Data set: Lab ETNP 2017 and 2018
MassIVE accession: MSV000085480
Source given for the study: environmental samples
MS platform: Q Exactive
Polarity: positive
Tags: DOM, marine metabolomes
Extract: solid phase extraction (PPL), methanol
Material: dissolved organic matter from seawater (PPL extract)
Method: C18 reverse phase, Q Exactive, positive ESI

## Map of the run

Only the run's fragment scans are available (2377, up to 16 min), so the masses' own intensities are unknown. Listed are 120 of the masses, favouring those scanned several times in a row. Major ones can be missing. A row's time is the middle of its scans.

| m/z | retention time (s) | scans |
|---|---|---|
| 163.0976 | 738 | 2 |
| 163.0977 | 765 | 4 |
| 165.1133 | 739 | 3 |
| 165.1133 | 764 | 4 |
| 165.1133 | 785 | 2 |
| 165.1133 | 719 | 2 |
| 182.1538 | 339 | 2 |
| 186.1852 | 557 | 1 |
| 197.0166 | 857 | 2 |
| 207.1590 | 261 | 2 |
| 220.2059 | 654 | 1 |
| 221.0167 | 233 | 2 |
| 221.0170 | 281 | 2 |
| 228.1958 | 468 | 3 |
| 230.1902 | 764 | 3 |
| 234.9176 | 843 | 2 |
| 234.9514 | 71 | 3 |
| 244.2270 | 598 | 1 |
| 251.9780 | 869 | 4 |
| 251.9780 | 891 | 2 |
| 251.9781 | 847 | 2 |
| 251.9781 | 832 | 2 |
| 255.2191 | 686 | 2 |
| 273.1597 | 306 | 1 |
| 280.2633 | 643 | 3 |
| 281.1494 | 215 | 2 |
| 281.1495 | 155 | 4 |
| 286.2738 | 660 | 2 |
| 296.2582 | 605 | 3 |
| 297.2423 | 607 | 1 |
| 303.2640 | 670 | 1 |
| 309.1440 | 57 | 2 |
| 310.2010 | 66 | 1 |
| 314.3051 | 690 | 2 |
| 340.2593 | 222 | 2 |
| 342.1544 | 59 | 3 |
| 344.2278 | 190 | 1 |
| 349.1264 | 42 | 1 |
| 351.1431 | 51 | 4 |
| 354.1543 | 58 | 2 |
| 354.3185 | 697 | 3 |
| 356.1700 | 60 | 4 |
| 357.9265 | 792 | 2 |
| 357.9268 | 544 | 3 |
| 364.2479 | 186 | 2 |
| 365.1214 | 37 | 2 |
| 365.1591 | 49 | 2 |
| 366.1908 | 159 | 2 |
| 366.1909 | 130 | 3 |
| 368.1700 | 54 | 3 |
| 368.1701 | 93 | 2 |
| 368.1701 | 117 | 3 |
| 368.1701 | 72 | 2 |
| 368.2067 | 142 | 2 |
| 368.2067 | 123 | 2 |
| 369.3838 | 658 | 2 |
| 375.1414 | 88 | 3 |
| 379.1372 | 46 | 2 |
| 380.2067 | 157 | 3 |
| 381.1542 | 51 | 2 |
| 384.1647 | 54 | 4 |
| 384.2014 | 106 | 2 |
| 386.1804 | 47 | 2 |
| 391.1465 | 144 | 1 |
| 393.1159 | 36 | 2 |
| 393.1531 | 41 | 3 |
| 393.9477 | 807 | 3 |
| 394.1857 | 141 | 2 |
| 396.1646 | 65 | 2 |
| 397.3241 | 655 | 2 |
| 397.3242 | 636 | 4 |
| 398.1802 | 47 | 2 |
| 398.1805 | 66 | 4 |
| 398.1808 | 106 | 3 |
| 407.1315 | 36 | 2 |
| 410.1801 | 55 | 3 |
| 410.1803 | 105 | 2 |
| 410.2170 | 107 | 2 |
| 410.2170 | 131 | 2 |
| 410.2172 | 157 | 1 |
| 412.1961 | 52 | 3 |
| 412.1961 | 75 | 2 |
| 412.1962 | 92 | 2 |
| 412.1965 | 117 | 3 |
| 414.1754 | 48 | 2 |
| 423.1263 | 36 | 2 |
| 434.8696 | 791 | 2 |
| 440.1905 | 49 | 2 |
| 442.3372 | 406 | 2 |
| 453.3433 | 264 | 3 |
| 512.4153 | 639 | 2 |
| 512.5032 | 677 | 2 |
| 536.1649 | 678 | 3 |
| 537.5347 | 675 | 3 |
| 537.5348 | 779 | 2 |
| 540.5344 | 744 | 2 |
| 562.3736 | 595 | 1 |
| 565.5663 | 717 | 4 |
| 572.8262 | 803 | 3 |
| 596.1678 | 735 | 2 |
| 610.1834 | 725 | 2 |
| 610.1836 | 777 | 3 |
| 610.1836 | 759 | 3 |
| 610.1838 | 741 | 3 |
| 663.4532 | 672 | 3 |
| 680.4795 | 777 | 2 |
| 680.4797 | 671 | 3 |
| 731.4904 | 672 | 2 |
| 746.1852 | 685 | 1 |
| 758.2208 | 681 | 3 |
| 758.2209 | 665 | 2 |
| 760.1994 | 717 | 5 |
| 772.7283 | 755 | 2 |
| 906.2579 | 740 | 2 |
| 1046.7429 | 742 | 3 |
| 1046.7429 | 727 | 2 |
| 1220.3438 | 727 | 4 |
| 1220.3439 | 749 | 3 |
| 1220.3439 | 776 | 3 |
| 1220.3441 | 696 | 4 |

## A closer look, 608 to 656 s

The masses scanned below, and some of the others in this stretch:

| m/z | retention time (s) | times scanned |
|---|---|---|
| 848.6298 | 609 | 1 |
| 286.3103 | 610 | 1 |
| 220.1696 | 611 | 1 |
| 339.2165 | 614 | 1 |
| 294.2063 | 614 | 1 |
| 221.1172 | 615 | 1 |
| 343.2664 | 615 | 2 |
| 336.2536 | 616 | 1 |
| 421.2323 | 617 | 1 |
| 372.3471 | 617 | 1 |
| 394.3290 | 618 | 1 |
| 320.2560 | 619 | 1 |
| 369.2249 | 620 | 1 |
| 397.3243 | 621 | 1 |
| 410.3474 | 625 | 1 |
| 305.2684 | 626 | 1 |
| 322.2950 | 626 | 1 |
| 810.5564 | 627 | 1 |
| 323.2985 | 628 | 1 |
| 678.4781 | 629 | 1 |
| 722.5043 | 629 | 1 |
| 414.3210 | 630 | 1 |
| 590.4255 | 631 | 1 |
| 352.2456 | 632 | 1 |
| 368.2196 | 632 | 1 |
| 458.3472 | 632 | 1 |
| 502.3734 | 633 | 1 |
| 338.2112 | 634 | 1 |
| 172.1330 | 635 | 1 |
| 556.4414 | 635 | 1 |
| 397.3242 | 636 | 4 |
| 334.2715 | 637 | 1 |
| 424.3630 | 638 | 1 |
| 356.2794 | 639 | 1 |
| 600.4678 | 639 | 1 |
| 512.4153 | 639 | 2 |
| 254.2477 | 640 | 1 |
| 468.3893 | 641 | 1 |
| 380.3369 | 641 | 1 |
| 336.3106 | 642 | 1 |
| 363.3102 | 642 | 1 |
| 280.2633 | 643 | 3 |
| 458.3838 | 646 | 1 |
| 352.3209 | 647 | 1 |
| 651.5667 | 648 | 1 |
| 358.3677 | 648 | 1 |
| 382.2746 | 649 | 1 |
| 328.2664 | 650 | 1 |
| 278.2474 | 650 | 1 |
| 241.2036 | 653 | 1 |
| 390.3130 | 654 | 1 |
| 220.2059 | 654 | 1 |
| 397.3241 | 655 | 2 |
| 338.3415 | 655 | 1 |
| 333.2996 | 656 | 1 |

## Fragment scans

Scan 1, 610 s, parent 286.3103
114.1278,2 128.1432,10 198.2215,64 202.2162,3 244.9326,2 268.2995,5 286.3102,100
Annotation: The ion is C18H40NO+.
Fragment ions: m/z 286.3102 C18H40NO+ precursor | m/z 268.2995 C18H38N+ (loss of H2O) | m/z 202.2162 C12H28NO+ (loss of C6H12) | m/z 198.2215 C13H28N+ (loss of C5H12O) | m/z 128.1432 C8H18N+

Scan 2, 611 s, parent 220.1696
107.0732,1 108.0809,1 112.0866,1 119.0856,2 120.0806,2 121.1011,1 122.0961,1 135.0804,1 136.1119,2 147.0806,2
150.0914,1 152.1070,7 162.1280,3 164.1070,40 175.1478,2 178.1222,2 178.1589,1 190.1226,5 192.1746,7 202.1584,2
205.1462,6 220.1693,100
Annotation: Likely formula C14H21NO ([M+H]+, ion C14H22NO+).
Fragment ions: m/z 220.1693 C14H22NO+ precursor | m/z 205.1462 C13H19NO+• | m/z 202.1584 C14H20N+ (loss of H2O) | m/z 192.1746 C13H22N+ (loss of CO) | m/z 190.1226 C12H16NO+ (loss of C2H6) | m/z 178.1222 C11H16NO+ (loss of C3H6) | m/z 175.1478 C13H19+ (loss of CH3NO) | m/z 164.1070 C10H14NO+ (loss of C4H8) | m/z 162.1280 C11H16N+ (loss of C3H6O) | m/z 152.1070 C9H14NO+ (loss of C5H8) | m/z 147.0806 C10H11O+ (loss of C4H11N) | m/z 136.1119 C9H14N+ (loss of C5H8O) | m/z 120.0806 C8H10N+ | m/z 119.0856 C9H11+

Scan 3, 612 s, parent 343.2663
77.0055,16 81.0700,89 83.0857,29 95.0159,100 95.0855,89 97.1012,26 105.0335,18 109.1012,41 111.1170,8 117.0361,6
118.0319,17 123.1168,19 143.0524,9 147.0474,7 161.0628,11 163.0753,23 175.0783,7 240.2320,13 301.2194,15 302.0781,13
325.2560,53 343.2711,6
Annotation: Best ion formula, uncertain: C20H39O2S+.
Fragment ions: m/z 325.2560 C20H37OS+ (loss of H2O) | m/z 301.2194 C17H33O2S+ (loss of C3H6) | m/z 175.0783 C8H15O2S+ | m/z 161.0628 C7H13O2S+ | m/z 147.0474 C6H11O2S+ | m/z 143.0524 C7H11OS+ | m/z 123.1168 C9H15+ | m/z 117.0361 C5H9OS+ | m/z 111.1170 C8H15+ | m/z 109.1012 C8H13+ | m/z 97.1012 C7H13+ | m/z 95.0855 C7H11+ | m/z 95.0159 C2H7O2S+ | m/z 83.0857 C6H11+ | m/z 81.0700 C6H9+ | m/z 77.0055 C2H5OS+

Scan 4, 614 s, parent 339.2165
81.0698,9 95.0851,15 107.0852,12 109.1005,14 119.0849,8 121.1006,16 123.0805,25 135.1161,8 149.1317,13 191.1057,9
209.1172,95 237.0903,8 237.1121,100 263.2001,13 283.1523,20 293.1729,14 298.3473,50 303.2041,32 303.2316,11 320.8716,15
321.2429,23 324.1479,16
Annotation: The ion is C19H31O5+.
Fragment ions: m/z 263.2001 C17H27O2+ (loss of C2H4O3) | m/z 237.1121 C13H17O4+ | m/z 209.1172 C12H17O3+ | m/z 191.1057 C12H15O2+ | m/z 149.1317 C11H17+ | m/z 135.1161 C10H15+ | m/z 123.0805 C8H11O+ | m/z 121.1006 C9H13+ | m/z 119.0849 C9H11+ | m/z 109.1005 C8H13+ | m/z 107.0852 C8H11+ | m/z 95.0851 C7H11+ | m/z 81.0698 C6H9+

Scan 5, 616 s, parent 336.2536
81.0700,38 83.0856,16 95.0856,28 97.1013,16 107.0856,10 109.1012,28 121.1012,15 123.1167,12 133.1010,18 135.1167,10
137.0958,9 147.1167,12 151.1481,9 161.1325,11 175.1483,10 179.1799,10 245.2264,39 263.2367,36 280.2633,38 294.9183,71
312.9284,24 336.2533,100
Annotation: Best ion formula, uncertain: C20H34NO3+. The call may need more than this one scan.
Fragment ions: m/z 336.2533 C20H34NO3+ precursor | m/z 280.2633 C18H34NO+ (loss of C2O2) | m/z 263.2367 C18H31O+ (loss of C2H3NO2) | m/z 245.2264 C18H29+ (loss of C2H5NO3) | m/z 179.1799 C13H23+ | m/z 175.1483 C13H19+ | m/z 161.1325 C12H17+ | m/z 151.1481 C11H19+ | m/z 147.1167 C11H15+ | m/z 137.0958 C9H13O+ | m/z 135.1167 C10H15+ | m/z 133.1010 C10H13+ | m/z 123.1167 C9H15+ | m/z 121.1012 C9H13+ | m/z 109.1012 C8H13+ | m/z 107.0856 C8H11+ | m/z 97.1013 C7H13+ | m/z 95.0856 C7H11+ | m/z 83.0856 C6H11+ | m/z 81.0700 C6H9+

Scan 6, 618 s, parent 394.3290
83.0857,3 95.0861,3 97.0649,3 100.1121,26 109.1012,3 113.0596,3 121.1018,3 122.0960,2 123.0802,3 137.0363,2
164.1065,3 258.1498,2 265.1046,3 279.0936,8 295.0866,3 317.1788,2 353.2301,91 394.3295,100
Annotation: The ion is C22H45NNaO3+. This ion alone may not settle the call.

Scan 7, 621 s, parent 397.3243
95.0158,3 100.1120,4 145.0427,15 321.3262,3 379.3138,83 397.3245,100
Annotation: Formula only (level 4): C23H44N2OS, [M+H]+.
Fragment ions: m/z 397.3245 C23H45N2OS+ precursor | m/z 379.3138 C23H43N2S+ (loss of H2O) | m/z 145.0427 C5H9N2OS+ | m/z 100.1120 C6H14N+

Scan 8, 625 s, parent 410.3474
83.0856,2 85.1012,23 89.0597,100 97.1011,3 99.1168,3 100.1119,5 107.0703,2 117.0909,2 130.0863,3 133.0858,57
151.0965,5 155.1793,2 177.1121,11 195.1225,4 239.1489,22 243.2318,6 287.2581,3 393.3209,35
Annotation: Tentatively 2-[2-[2-[2-(2-undecoxyethoxy)ethoxy]ethoxy]ethoxy]ethanol, CCCCCCCCCCCOCCOCCOCCOCCOCCO or a related isomer (C21H44O6, [M+NH4]+). Likely class: Organooxygen compounds.
Fragment ions: m/z 393.3209 C21H45O6+ (loss of NH3) | m/z 239.1489 C10H23O6+ | m/z 151.0965 C6H15O4+ | m/z 85.1012 C6H13+

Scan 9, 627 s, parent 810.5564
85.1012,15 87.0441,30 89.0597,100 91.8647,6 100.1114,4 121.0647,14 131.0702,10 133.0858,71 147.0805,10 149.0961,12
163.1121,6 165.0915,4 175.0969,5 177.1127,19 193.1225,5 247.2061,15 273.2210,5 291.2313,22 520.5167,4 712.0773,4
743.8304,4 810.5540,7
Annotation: Tentatively CCCCCCCCCc1ccc(OCCOCCOCCOCCOCCOCCOCCOCCOCCOCCOCCOCCOCCO)cc1 or a related isomer (C41H76O14, [M+NH4]+).
Chance of each structure for C41H76O14 [M+NH4]+: CCCCCCCCCc1ccc(OCCOCCOCCOCCOCCOCCOCCOCCOCCOCCOCCOCCOCCO)cc1: 0.23 | CCCCCCC(C)(C)c1ccc(OCCOCCOCCOCCOCCOCCOCCOCCOCCOCCOCCOCCOCCO)cc1: 0.05 | CCC(C)CCC(CC)c1ccc(OCCOCCOCCOCCOCCOCCOCCOCCOCCOCCOCCOCCOCCO)cc1: 0.05 | CCCCCC(C)(CC)c1ccc(OCCOCCOCCOCCOCCOCCOCCOCCOCCOCCOCCOCCOCCO)cc1: 0.03 | other: 0.64
Fragment ions: m/z 810.5540 C41H80NO14+ precursor | m/z 291.2313 C19H31O2+ | m/z 273.2210 C19H29O+ | m/z 247.2061 C17H27O+ | m/z 193.1225 C12H17O2+ | m/z 177.1127 C8H17O4+ | m/z 175.0969 C8H15O4+ | m/z 163.1121 C11H15O+ | m/z 149.0961 C10H13O+ | m/z 147.0805 C10H11O+ | m/z 133.0858 C6H13O3+ | m/z 131.0702 C6H11O3+ | m/z 121.0647 C8H9O+ | m/z 89.0597 C4H9O2+ | m/z 87.0441 C4H7O2+ | m/z 85.1012 C6H13+

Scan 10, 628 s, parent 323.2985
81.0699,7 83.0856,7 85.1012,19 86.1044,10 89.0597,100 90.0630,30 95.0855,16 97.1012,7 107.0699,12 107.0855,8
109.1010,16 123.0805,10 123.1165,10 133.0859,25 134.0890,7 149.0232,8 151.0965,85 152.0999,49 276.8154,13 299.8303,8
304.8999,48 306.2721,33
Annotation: Tentatively 2-[2-(2-undecoxyethoxy)ethoxy]ethanol, CCCCCCCCCCCOCCOCCOCCO or a related isomer (C17H36O4, [M+NH4]+). Likely class: Organooxygen compounds. The selected precursor is its M+1 isotope peak.

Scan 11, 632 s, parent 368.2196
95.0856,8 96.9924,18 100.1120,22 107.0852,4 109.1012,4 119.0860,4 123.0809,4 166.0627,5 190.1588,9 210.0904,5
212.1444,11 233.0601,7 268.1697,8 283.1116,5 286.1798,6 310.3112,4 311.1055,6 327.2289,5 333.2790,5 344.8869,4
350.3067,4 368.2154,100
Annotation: Small ions: 109.1012 C8H13+, 107.0852 C8H11+, 100.1120 C6H14N+, 95.0856 C7H11+.

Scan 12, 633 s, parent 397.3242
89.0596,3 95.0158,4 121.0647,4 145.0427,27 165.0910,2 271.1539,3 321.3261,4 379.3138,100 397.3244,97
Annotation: Candidate ion formulas, none certain: C23H45N2OS+, score 0.36. Neutral losses: H2O to 379.3138.

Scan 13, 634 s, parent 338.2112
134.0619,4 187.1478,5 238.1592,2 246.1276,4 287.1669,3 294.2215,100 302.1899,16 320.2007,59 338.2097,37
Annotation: The ion is C22H28NO2+.
Fragment ions: m/z 338.2097 C22H28NO2+ precursor | m/z 320.2007 C22H26NO+ (loss of H2O) | m/z 302.1899 C22H24N+ (loss of 2 H2O) | m/z 294.2215 C21H28N+ (loss of CO2) | m/z 187.1478 C14H19+

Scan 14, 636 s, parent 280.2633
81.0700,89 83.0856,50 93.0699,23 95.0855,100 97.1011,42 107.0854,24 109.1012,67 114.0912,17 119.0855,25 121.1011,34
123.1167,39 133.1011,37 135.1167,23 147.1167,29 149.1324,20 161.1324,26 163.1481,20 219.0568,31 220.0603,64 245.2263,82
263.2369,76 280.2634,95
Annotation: The ion is C18H34NO+.
Fragment ions: m/z 280.2634 C18H34NO+ precursor | m/z 263.2369 C18H31O+ (loss of NH3) | m/z 245.2263 C18H29+ (loss of H2O + NH3) | m/z 163.1481 C12H19+ | m/z 149.1324 C11H17+ | m/z 147.1167 C11H15+ | m/z 135.1167 C10H15+ | m/z 133.1011 C10H13+ | m/z 123.1167 C9H15+ | m/z 121.1011 C9H13+ | m/z 119.0855 C9H11+ | m/z 114.0912 C6H12NO+ | m/z 109.1012 C8H13+ | m/z 107.0854 C8H11+ | m/z 97.1011 C7H13+ | m/z 95.0855 C7H11+ | m/z 93.0699 C7H9+ | m/z 83.0856 C6H11+ | m/z 81.0700 C6H9+

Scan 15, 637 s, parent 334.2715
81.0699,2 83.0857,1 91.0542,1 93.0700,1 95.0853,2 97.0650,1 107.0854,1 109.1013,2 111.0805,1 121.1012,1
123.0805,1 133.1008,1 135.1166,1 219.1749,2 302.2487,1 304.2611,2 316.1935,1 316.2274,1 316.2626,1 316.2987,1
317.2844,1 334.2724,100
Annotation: Candidate ion formulas, none certain: C19H37NNaO2+, score 0.10. Neutral losses: CH2O to 304.2611. Small ions: 133.1008 C10H13+, 123.0805 C8H11O+, 121.1012 C9H13+, 111.0805 C7H11O+, 109.1013 C8H13+, 107.0854 C8H11+, 97.0650 C6H9O+, 95.0853 C7H11+, 93.0700 C7H9+, 91.0542 C7H7+, 83.0857 C6H11+, 81.0699 C6H9+.

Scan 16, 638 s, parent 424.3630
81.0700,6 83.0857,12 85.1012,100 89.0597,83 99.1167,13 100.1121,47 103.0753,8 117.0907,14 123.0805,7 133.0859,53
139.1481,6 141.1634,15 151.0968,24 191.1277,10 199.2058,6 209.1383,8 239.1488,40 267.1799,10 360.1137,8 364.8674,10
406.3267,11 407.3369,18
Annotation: The ion is C22H50NO6+. Likely class: Organooxygen compounds.
Fragment ions: m/z 407.3369 C22H47O6+ (loss of NH3) | m/z 267.1799 C12H27O6+ | m/z 239.1488 C10H23O6+ | m/z 209.1383 C9H21O5+ | m/z 199.2058 C13H27O+ | m/z 191.1277 C9H19O4+ | m/z 151.0968 C6H15O4+ | m/z 141.1634 C10H21+ | m/z 139.1481 C10H19+ | m/z 123.0805 C8H11O+ | m/z 117.0907 C6H13O2+ | m/z 103.0753 C5H11O2+ | m/z 99.1167 C7H15+ | m/z 85.1012 C6H13+ | m/z 83.0857 C6H11+ | m/z 81.0700 C6H9+

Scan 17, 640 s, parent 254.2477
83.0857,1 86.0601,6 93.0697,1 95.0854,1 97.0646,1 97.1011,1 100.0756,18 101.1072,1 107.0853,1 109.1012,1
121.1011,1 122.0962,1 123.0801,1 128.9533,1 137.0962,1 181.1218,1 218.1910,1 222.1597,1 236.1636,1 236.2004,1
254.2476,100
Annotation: The ion is C16H32NO+.
Fragment ions: m/z 254.2476 C16H32NO+ precursor | m/z 123.0801 C8H11O+ | m/z 122.0962 C8H12N+ | m/z 121.1011 C9H13+ | m/z 109.1012 C8H13+ | m/z 100.0756 C5H10NO+ | m/z 95.0854 C7H11+ | m/z 93.0697 C7H9+ | m/z 86.0601 C4H8NO+ | m/z 83.0857 C6H11+

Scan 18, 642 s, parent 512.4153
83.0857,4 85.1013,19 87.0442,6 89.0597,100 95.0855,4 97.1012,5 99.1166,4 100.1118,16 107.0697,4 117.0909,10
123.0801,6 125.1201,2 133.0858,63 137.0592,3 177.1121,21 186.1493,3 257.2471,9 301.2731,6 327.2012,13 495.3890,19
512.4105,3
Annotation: The ion is C26H58NO8+. Likely class: Organooxygen compounds.
Fragment ions: m/z 512.4105 C26H58NO8+ precursor | m/z 495.3890 C26H55O8+ (loss of NH3) | m/z 327.2012 C14H31O8+ | m/z 257.2471 C16H33O2+ | m/z 177.1121 C8H17O4+ | m/z 133.0858 C6H13O3+ | m/z 123.0801 C8H11O+ | m/z 117.0909 C6H13O2+ | m/z 99.1166 C7H15+ | m/z 97.1012 C7H13+ | m/z 95.0855 C7H11+ | m/z 89.0597 C4H9O2+ | m/z 87.0442 C4H7O2+ | m/z 85.1013 C6H13+ | m/z 83.0857 C6H11+

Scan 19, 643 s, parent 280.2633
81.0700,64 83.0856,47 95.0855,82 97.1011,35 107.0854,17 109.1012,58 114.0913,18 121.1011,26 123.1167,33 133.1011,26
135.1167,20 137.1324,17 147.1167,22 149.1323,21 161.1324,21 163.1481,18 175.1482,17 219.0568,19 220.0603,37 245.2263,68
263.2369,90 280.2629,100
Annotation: The ion is C18H34NO+. Likely class: Fatty Acyls.
Fragment ions: m/z 280.2629 C18H34NO+ precursor | m/z 263.2369 C18H31O+ (loss of NH3) | m/z 245.2263 C18H29+ (loss of H2O + NH3) | m/z 163.1481 C12H19+ | m/z 149.1323 C11H17+ | m/z 147.1167 C11H15+ | m/z 137.1324 C10H17+ | m/z 135.1167 C10H15+ | m/z 133.1011 C10H13+ | m/z 123.1167 C9H15+ | m/z 121.1011 C9H13+ | m/z 114.0913 C6H12NO+ | m/z 109.1012 C8H13+ | m/z 107.0854 C8H11+ | m/z 97.1011 C7H13+ | m/z 95.0855 C7H11+ | m/z 83.0856 C6H11+ | m/z 81.0700 C6H9+

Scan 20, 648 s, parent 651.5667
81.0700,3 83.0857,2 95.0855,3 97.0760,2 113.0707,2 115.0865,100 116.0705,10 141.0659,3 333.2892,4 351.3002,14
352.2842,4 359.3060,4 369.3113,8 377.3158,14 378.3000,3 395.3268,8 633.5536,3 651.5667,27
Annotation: Likely formula C39H74N2O5 ([M+H]+, ion C39H75N2O5+). Likely class: Carboxylic acids and derivatives.
Chance of each structure for C39H74N2O5 [M+H]+: CCCCCCCCC=CCCCCCCCC(=O)OC(CCCCCCCCCCCCC)CC(=O)NC(CCCN)C(=O)O (in silico): 0.09 | CCCCCCCCC=CCCCCCCCC(=O)OC(CCCCCCCC)CCCCCCC(=O)NC(CCCN)C(=O)O: 0.07 | other: 0.84
Fragment ions: m/z 651.5667 C39H75N2O5+ precursor | m/z 395.3268 C23H43N2O3+ | m/z 377.3158 C23H41N2O2+ | m/z 369.3113 C21H41N2O3+ | m/z 352.2842 C21H38NO3+ | m/z 351.3002 C21H39N2O2+ | m/z 333.2892 C21H37N2O+ | m/z 116.0705 C5H10NO2+ | m/z 115.0865 C5H11N2O+

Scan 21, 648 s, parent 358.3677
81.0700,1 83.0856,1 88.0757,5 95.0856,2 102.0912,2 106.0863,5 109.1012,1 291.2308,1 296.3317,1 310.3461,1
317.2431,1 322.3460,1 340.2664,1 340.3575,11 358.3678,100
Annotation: The ion is C22H48NO2+.
Fragment ions: m/z 358.3678 C22H48NO2+ precursor | m/z 340.3575 C22H46NO+ (loss of H2O) | m/z 322.3460 C22H44N+ (loss of 2 H2O) | m/z 310.3461 C21H44N+ (loss of CH4O2) | m/z 296.3317 C20H42N+ (loss of C2H6O2) | m/z 109.1012 C8H13+ | m/z 95.0856 C7H11+ | m/z 83.0856 C6H11+ | m/z 81.0700 C6H9+

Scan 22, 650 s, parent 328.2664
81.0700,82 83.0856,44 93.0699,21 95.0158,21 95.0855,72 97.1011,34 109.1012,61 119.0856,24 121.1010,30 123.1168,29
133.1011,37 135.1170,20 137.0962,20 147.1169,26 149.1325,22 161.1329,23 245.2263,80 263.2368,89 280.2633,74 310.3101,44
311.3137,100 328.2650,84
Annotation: Neutral losses: CH4S to 280.2633. Small ions: 123.1168 C9H15+, 121.1010 C9H13+, 119.0856 C9H11+, 109.1012 C8H13+, 97.1011 C7H13+, 95.0855 C7H11+, 93.0699 C7H9+, 83.0856 C6H11+, 81.0700 C6H9+.

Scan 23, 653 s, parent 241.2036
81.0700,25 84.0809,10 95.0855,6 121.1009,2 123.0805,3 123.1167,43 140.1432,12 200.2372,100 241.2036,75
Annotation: Small ions: 140.1432 C9H18N+, 84.0809 C5H10N+.

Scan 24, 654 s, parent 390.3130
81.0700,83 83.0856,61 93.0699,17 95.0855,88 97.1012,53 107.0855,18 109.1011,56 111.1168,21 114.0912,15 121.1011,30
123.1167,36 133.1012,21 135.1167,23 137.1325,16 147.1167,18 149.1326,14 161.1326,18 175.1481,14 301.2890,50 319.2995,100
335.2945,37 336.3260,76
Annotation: The ion is C23H45KNO+. This ion alone may not settle the call.
Fragment ions: m/z 336.3260 C22H42NO+ (loss of CH3K) | m/z 319.2995 C22H39O+ | m/z 301.2890 C22H37+ | m/z 175.1481 C13H19+ | m/z 161.1326 C12H17+ | m/z 149.1326 C11H17+ | m/z 147.1167 C11H15+ | m/z 137.1325 C10H17+ | m/z 135.1167 C10H15+ | m/z 133.1012 C10H13+ | m/z 123.1167 C9H15+ | m/z 121.1011 C9H13+ | m/z 114.0912 C6H12NO+ | m/z 111.1168 C8H15+ | m/z 109.1011 C8H13+ | m/z 107.0855 C8H11+ | m/z 97.1012 C7H13+ | m/z 95.0855 C7H11+ | m/z 93.0699 C7H9+ | m/z 83.0856 C6H11+ | m/z 81.0700 C6H9+

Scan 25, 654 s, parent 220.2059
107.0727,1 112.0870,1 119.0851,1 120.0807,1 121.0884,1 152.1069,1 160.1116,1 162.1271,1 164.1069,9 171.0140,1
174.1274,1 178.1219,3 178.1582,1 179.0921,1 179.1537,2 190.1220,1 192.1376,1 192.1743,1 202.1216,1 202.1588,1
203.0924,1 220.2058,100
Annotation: Best ion formula, uncertain: C15H26N+. This ion alone may not settle the call.

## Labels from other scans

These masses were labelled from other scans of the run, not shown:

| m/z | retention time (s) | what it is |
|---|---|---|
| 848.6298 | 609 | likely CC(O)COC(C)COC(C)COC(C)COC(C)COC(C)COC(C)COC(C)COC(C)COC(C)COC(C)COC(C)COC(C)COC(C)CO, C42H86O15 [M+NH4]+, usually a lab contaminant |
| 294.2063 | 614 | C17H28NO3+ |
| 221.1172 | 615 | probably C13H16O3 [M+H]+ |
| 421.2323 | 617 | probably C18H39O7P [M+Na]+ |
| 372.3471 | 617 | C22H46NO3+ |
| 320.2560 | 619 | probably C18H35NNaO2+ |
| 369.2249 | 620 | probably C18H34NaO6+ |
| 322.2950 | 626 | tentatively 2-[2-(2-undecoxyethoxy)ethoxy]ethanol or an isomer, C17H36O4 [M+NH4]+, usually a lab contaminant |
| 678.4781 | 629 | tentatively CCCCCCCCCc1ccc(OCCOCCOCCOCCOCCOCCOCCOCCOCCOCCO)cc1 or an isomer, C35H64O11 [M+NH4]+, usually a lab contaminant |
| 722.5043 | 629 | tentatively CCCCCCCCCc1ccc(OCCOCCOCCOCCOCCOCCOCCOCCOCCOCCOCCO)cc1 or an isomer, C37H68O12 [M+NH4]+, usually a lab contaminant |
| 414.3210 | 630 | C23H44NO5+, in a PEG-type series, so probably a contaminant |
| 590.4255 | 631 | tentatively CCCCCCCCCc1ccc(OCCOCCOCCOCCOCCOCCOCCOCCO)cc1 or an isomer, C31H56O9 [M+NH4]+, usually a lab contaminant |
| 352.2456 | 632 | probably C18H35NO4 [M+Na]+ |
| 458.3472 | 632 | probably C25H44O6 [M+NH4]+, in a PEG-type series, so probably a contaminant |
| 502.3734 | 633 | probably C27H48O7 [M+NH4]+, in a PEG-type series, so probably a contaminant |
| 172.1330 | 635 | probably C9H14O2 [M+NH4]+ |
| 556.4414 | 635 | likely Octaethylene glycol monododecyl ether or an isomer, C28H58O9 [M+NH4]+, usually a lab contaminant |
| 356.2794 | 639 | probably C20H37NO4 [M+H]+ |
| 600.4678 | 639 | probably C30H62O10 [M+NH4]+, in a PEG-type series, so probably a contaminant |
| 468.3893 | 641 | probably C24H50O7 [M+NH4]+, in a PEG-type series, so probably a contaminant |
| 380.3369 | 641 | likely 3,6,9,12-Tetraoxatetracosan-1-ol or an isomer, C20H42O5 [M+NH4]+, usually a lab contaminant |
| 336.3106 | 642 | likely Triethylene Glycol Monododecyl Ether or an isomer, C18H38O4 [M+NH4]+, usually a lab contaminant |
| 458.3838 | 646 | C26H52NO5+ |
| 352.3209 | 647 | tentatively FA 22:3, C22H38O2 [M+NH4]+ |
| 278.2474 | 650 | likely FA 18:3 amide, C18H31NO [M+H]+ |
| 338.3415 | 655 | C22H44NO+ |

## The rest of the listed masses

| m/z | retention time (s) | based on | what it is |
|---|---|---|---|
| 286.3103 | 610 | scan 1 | C18H40NO+ |
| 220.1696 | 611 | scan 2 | probably C14H21NO [M+H]+ |
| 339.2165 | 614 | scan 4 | C19H31O5+ |
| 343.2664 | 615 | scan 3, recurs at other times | tentatively C20H39O2S+ (perhaps background, or a peak's tail) |
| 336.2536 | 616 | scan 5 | tentatively C20H34NO3+ |
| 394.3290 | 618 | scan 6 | probably C22H45NNaO3+ |
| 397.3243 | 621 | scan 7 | probably C23H44N2OS [M+H]+ |
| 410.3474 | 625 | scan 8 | tentatively 2-[2-[2-[2-(2-undecoxyethoxy)ethoxy]ethoxy]ethoxy]ethanol or an isomer, C21H44O6 [M+NH4]+, usually a lab contaminant |
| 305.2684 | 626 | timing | probably [M+H]+ of the molecule that gives 322.2950 (tentatively 2-[2-(2-undecoxyethoxy)ethoxy]ethanol or an isomer), usually a lab contaminant |
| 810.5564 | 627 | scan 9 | tentatively CCCCCCCCCc1ccc(OCCOCCOCCOCCOCCOCCOCCOCCOCCOCCOCCOCCOCCO)cc1 or an isomer, C41H76O14 [M+NH4]+, usually a lab contaminant |
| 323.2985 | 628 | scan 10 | perhaps an isotope peak of C17H40NO4+ |
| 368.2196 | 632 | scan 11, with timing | probably [M+K]+ of the molecule that gives 352.2456 (C18H35NO4) |
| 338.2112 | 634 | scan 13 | C22H28NO2+ |
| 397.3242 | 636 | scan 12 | no label |
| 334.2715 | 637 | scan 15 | no label |
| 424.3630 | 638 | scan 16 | C22H50NO6+, in a PEG-type series, so probably a contaminant |
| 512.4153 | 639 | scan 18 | C26H58NO8+, in a PEG-type series, so probably a contaminant |
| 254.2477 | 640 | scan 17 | C16H32NO+ |
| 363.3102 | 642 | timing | probably [M+H]+ of the molecule that gives 380.3369 (likely 3,6,9,12-Tetraoxatetracosan-1-ol or an isomer), usually a lab contaminant |
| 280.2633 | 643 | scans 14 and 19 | C18H34NO+ |
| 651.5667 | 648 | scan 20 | probably C39H74N2O5 [M+H]+ |
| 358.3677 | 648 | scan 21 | C22H48NO2+ |
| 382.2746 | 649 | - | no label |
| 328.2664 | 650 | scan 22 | no label |
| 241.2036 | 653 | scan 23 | no label |
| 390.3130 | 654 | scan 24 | probably C23H45KNO+ |
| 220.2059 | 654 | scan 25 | tentatively C15H26N+ |
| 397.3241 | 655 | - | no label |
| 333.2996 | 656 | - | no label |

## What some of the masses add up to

- At 626 s, 2 masses probably come from one molecule, tentatively 2-[2-(2-undecoxyethoxy)ethoxy]ethanol or an isomer (C17H36O4), usually a lab contaminant: 322.2950 [M+NH4]+ and 305.2684 [M+H]+.
- At 632 s, 2 masses probably come from one molecule, C18H35NO4: 352.2456 [M+Na]+ and 368.2196 [M+K]+.
- At 641 s, 2 masses probably come from one molecule, likely 3,6,9,12-Tetraoxatetracosan-1-ol or an isomer (C20H42O5), usually a lab contaminant: 380.3369 [M+NH4]+ and 363.3102 [M+H]+.